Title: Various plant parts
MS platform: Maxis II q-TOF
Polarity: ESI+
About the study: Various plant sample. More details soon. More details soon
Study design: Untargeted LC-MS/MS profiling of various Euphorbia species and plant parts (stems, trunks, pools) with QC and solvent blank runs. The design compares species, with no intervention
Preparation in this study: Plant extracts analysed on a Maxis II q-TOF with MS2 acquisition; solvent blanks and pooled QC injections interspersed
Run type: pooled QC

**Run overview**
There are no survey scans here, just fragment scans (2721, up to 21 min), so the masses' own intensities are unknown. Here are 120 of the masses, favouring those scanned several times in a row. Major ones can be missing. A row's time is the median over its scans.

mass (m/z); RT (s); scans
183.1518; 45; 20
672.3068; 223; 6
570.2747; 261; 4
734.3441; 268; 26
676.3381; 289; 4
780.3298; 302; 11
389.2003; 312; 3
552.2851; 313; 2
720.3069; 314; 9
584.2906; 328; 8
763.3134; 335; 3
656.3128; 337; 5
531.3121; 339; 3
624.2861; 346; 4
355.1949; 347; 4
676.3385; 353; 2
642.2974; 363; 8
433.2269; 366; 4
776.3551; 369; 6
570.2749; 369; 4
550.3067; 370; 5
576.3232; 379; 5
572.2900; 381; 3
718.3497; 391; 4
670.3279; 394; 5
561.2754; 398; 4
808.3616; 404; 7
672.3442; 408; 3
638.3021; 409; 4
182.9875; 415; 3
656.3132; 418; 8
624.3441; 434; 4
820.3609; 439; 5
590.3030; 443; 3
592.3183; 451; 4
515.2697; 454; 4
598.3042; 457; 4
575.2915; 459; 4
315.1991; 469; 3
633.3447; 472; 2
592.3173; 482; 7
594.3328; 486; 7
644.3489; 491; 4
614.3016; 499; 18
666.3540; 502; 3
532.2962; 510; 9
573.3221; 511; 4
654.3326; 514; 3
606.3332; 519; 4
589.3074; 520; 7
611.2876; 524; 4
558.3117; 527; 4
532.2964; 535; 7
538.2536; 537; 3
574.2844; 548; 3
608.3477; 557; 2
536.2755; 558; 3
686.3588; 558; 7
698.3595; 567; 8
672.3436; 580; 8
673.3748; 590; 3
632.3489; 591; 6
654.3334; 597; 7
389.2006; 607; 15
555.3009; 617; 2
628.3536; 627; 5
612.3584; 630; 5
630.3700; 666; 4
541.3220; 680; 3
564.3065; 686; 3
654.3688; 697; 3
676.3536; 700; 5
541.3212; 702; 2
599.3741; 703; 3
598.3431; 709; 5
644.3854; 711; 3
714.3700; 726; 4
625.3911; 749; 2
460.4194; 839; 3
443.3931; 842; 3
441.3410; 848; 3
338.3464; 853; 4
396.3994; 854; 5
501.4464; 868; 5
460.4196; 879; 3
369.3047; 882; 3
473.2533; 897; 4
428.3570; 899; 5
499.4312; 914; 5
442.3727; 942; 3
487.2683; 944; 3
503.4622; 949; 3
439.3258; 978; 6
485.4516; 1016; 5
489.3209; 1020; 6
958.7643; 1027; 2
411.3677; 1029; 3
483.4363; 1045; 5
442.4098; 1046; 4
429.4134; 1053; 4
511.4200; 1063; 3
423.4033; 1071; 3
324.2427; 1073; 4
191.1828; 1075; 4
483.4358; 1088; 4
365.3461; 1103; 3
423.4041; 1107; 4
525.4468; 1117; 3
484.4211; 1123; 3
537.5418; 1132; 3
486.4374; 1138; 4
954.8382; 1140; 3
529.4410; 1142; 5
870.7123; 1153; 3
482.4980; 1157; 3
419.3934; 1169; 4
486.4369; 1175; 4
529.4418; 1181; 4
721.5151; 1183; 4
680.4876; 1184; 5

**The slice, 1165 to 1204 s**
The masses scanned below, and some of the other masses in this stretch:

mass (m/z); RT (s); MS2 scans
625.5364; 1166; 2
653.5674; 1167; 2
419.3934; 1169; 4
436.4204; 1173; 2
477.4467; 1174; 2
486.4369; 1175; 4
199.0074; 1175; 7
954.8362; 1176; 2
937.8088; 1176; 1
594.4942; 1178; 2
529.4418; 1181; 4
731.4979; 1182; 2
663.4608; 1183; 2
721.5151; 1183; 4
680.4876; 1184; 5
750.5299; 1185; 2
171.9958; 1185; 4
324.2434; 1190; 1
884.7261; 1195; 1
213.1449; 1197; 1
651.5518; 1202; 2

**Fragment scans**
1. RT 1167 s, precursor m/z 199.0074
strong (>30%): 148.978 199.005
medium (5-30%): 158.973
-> Likely inorganic or metal-containing ion. Confidence 0.80.

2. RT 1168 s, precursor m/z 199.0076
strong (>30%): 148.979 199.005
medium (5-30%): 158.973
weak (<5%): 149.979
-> Likely inorganic or metal-containing ion. Confidence 0.80.

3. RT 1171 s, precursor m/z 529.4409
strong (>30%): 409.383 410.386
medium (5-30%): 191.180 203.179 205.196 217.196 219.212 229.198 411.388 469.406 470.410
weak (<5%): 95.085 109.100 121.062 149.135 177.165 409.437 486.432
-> Candidate ion formulas, none certain: C30H61N2O3S+ 0.08.

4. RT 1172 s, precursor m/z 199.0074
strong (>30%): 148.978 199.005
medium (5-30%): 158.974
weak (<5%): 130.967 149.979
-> Likely inorganic or metal-containing ion. Confidence 0.80.

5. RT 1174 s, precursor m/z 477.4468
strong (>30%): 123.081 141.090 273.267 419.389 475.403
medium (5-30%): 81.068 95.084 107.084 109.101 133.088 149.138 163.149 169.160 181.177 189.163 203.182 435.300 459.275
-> Ion formula probably C30H57N2O2+. This ion alone may not settle the call. Confidence 0.84.
Annotated peaks: 81.068 C6H9+; 95.084 C7H11+; 107.084 C8H11+; 109.101 C8H13+; 123.081 C8H11O+; 141.090 C8H13O2+; 163.149 C12H19+; 169.160 C11H21O+; 189.163 C14H21+; 419.389 C28H51O2+ loss of C2H6N2

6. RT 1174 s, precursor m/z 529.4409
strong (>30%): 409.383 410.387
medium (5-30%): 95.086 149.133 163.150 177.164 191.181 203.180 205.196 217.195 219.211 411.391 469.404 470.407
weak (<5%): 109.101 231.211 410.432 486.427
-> Low-mass fragments fit 149.133 C11H17+. Candidate ion formulas, none certain: C33H57N2O3+ 0.10.

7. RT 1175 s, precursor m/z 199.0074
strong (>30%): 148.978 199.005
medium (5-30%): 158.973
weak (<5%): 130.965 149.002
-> Likely inorganic or metal-containing ion. Confidence 0.80.

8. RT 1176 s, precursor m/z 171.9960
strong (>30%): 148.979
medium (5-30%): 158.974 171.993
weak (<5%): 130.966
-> Likely inorganic or metal-containing ion. Confidence 0.80.

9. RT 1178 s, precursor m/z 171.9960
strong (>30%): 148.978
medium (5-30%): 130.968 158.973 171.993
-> Likely inorganic or metal-containing ion. Confidence 0.80.

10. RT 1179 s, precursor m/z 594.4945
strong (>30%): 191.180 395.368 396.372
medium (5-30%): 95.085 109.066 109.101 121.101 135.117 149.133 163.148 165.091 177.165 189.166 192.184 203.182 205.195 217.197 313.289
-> Ion formula probably C39H64NO3+. Confidence 0.75.
Annotated peaks: 95.085 C7H11+; 109.066 C7H9O+; 109.101 C8H13+; 121.101 C9H13+; 135.117 C10H15+; 149.133 C11H17+; 163.148 C12H19+; 165.091 C10H13O2+; 177.165 C13H21+; 189.166 C14H21+; 191.180 C14H23+; 205.195 C15H25+; 217.197 C16H25+; 313.289 C23H37+; 395.368 C29H47+

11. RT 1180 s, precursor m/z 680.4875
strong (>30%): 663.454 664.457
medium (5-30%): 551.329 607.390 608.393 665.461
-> [M+NH4]+ of C42H63O4P; best candidate, uncertain: Tris(2,4-di-tert-butylphenyl)phosphate, CC(C)(C)c1ccc(OP(=O)(Oc2ccc(C(C)(C)C)cc2C(C)(C)C)Oc2ccc(C(C)(C)C)cc2C(C)(C)C)c(C(C)(C)C)c1. Confidence 0.67.
Structure candidates for C42H63O4P [M+NH4]+, most likely first: Tris(2,4-di-tert-butylphenyl)phosphate, CC(C)(C)c1ccc(OP(=O)(Oc2ccc(C(C)(C)C)cc2C(C)(C)C)Oc2ccc(C(C)(C)C)cc2C(C)(C)C)c(C(C)(C)C)c1 67%; not listed 33%
Annotated peaks: 551.329 C34H48O4P+; 607.390 C38H56O4P+ loss of C4H11N; 663.454 C42H64O4P+ loss of NH3

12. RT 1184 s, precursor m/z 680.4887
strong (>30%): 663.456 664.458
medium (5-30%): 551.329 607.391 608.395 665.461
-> [M+NH4]+ of C42H63O4P; best candidate, uncertain: Tris(2,4-di-tert-butylphenyl)phosphate, CC(C)(C)c1ccc(OP(=O)(Oc2ccc(C(C)(C)C)cc2C(C)(C)C)Oc2ccc(C(C)(C)C)cc2C(C)(C)C)c(C(C)(C)C)c1. Confidence 0.67.
Structure candidates for C42H63O4P [M+NH4]+, most likely first: Tris(2,4-di-tert-butylphenyl)phosphate, CC(C)(C)c1ccc(OP(=O)(Oc2ccc(C(C)(C)C)cc2C(C)(C)C)Oc2ccc(C(C)(C)C)cc2C(C)(C)C)c(C(C)(C)C)c1 67%; not listed 33%
Annotated peaks: 551.329 C34H48O4P+; 607.391 C38H56O4P+ loss of C4H11N; 663.456 C42H64O4P+ loss of NH3

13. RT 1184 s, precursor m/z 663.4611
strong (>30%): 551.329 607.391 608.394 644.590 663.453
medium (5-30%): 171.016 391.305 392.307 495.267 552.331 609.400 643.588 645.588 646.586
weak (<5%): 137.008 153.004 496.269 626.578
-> Comes out with scan 11, and the two masses fit one molecule, C42H63O4P, as [M+NH4]+ there and [M+H]+ here. That would make the ion C42H64O4P+.
Structure candidates for C42H63O4P [M+H]+, most likely first: Tris(2,4-di-tert-butylphenyl)phosphate, CC(C)(C)c1ccc(OP(=O)(Oc2ccc(C(C)(C)C)cc2C(C)(C)C)Oc2ccc(C(C)(C)C)cc2C(C)(C)C)c(C(C)(C)C)c1 27%; not listed 73%
Annotated peaks: 495.267 C30H40O4P+; 551.329 C34H48O4P+; 607.391 C38H56O4P+ loss of C4H8; 663.453 precursor

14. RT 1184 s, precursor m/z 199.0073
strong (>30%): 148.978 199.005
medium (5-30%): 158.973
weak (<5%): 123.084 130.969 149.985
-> Likely inorganic or metal-containing ion. Confidence 0.80.

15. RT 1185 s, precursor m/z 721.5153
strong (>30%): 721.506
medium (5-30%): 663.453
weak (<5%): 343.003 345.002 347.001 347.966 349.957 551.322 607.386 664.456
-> Ion formula probably C44H74KO5+. This ion alone may not settle the call.

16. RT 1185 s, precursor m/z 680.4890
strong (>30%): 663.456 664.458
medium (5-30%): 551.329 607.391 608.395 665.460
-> [M+NH4]+ of C42H63O4P; best candidate, uncertain: Tris(2,4-di-tert-butylphenyl)phosphate, CC(C)(C)c1ccc(OP(=O)(Oc2ccc(C(C)(C)C)cc2C(C)(C)C)Oc2ccc(C(C)(C)C)cc2C(C)(C)C)c(C(C)(C)C)c1. Confidence 0.67.
Structure candidates for C42H63O4P [M+NH4]+, most likely first: Tris(2,4-di-tert-butylphenyl)phosphate, CC(C)(C)c1ccc(OP(=O)(Oc2ccc(C(C)(C)C)cc2C(C)(C)C)Oc2ccc(C(C)(C)C)cc2C(C)(C)C)c(C(C)(C)C)c1 67%; not listed 33%
Annotated peaks: 551.329 C34H48O4P+; 607.391 C38H56O4P+ loss of C4H11N; 663.456 C42H64O4P+ loss of NH3

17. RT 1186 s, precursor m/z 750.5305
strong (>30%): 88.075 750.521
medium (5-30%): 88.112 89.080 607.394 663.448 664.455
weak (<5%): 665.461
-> Low-mass fragments fit 88.112 C5H14N+, 88.075 C4H10NO+. Candidate ion formulas, none certain: C46H72NO7+ 0.09.

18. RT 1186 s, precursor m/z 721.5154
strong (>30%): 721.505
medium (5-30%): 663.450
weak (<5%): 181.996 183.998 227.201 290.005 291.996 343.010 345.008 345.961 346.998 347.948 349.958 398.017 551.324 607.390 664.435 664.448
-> Ion formula probably C44H74KO5+. This ion alone may not settle the call.

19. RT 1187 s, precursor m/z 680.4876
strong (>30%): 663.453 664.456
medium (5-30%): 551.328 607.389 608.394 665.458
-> [M+NH4]+ of C42H63O4P; best candidate, uncertain: Tris(2,4-di-tert-butylphenyl)phosphate, CC(C)(C)c1ccc(OP(=O)(Oc2ccc(C(C)(C)C)cc2C(C)(C)C)Oc2ccc(C(C)(C)C)cc2C(C)(C)C)c(C(C)(C)C)c1. Confidence 0.67.
Structure candidates for C42H63O4P [M+NH4]+, most likely first: Tris(2,4-di-tert-butylphenyl)phosphate, CC(C)(C)c1ccc(OP(=O)(Oc2ccc(C(C)(C)C)cc2C(C)(C)C)Oc2ccc(C(C)(C)C)cc2C(C)(C)C)c(C(C)(C)C)c1 67%; not listed 33%
Annotated peaks: 551.328 C34H48O4P+; 607.389 C38H56O4P+ loss of C4H11N; 663.453 C42H64O4P+ loss of NH3

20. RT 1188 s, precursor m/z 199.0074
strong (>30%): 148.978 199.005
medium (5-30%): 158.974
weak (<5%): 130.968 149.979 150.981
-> Likely inorganic or metal-containing ion. Confidence 0.80.

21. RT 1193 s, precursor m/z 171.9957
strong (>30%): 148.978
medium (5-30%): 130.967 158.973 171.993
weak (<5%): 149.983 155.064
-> Likely inorganic or metal-containing ion. Confidence 0.80.

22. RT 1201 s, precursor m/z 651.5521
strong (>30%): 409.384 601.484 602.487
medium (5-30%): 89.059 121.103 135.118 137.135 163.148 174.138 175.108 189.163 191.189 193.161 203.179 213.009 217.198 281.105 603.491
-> Low-mass fragments fit 135.118 C10H15+, 89.059 C4H9O2+.

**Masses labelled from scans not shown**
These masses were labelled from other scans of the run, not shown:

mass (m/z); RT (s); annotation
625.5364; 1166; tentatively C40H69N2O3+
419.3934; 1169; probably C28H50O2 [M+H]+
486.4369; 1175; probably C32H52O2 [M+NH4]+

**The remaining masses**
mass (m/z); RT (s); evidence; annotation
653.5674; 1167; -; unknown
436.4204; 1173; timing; probably [M+NH4]+ of the molecule that gives 419.3934 (C28H50O2)
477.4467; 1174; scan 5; tentatively C30H57N2O2+
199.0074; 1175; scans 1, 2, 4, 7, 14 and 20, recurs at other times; probably an inorganic or metal-containing ion (perhaps background, or a peak's tail)
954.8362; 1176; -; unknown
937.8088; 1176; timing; probably [2M+H]+ of the molecule that gives 486.4369 (C32H52O2)
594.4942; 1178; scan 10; tentatively C39H64NO3+
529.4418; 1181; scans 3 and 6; unknown
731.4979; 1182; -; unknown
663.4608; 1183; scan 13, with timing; probably [M+H]+ of the molecule that gives 680.4876 (tentatively Tris(2,4-di-tert-butylphenyl)phosphate), usually a lab contaminant
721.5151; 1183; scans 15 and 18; tentatively C44H74KO5+
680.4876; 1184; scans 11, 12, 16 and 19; tentatively Tris(2,4-di-tert-butylphenyl)phosphate, C42H63O4P [M+NH4]+, usually a lab contaminant
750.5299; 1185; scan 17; unknown
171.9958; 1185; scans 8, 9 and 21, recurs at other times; probably an inorganic or metal-containing ion (perhaps background, or a peak's tail)
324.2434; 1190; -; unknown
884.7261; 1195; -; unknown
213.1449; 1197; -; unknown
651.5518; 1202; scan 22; unknown

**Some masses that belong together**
- At 1169 s, 2 masses probably come from one molecule, C28H50O2: 419.3934 [M+H]+ and 436.4204 [M+NH4]+.
- At 1175 s, 2 masses probably come from one molecule, C32H52O2: 486.4369 [M+NH4]+ and 937.8088 [2M+H]+.
- At 1184 s, 2 masses probably come from one molecule, tentatively Tris(2,4-di-tert-butylphenyl)phosphate (C42H63O4P), usually a lab contaminant: 680.4876 [M+NH4]+ and 663.4608 [M+H]+.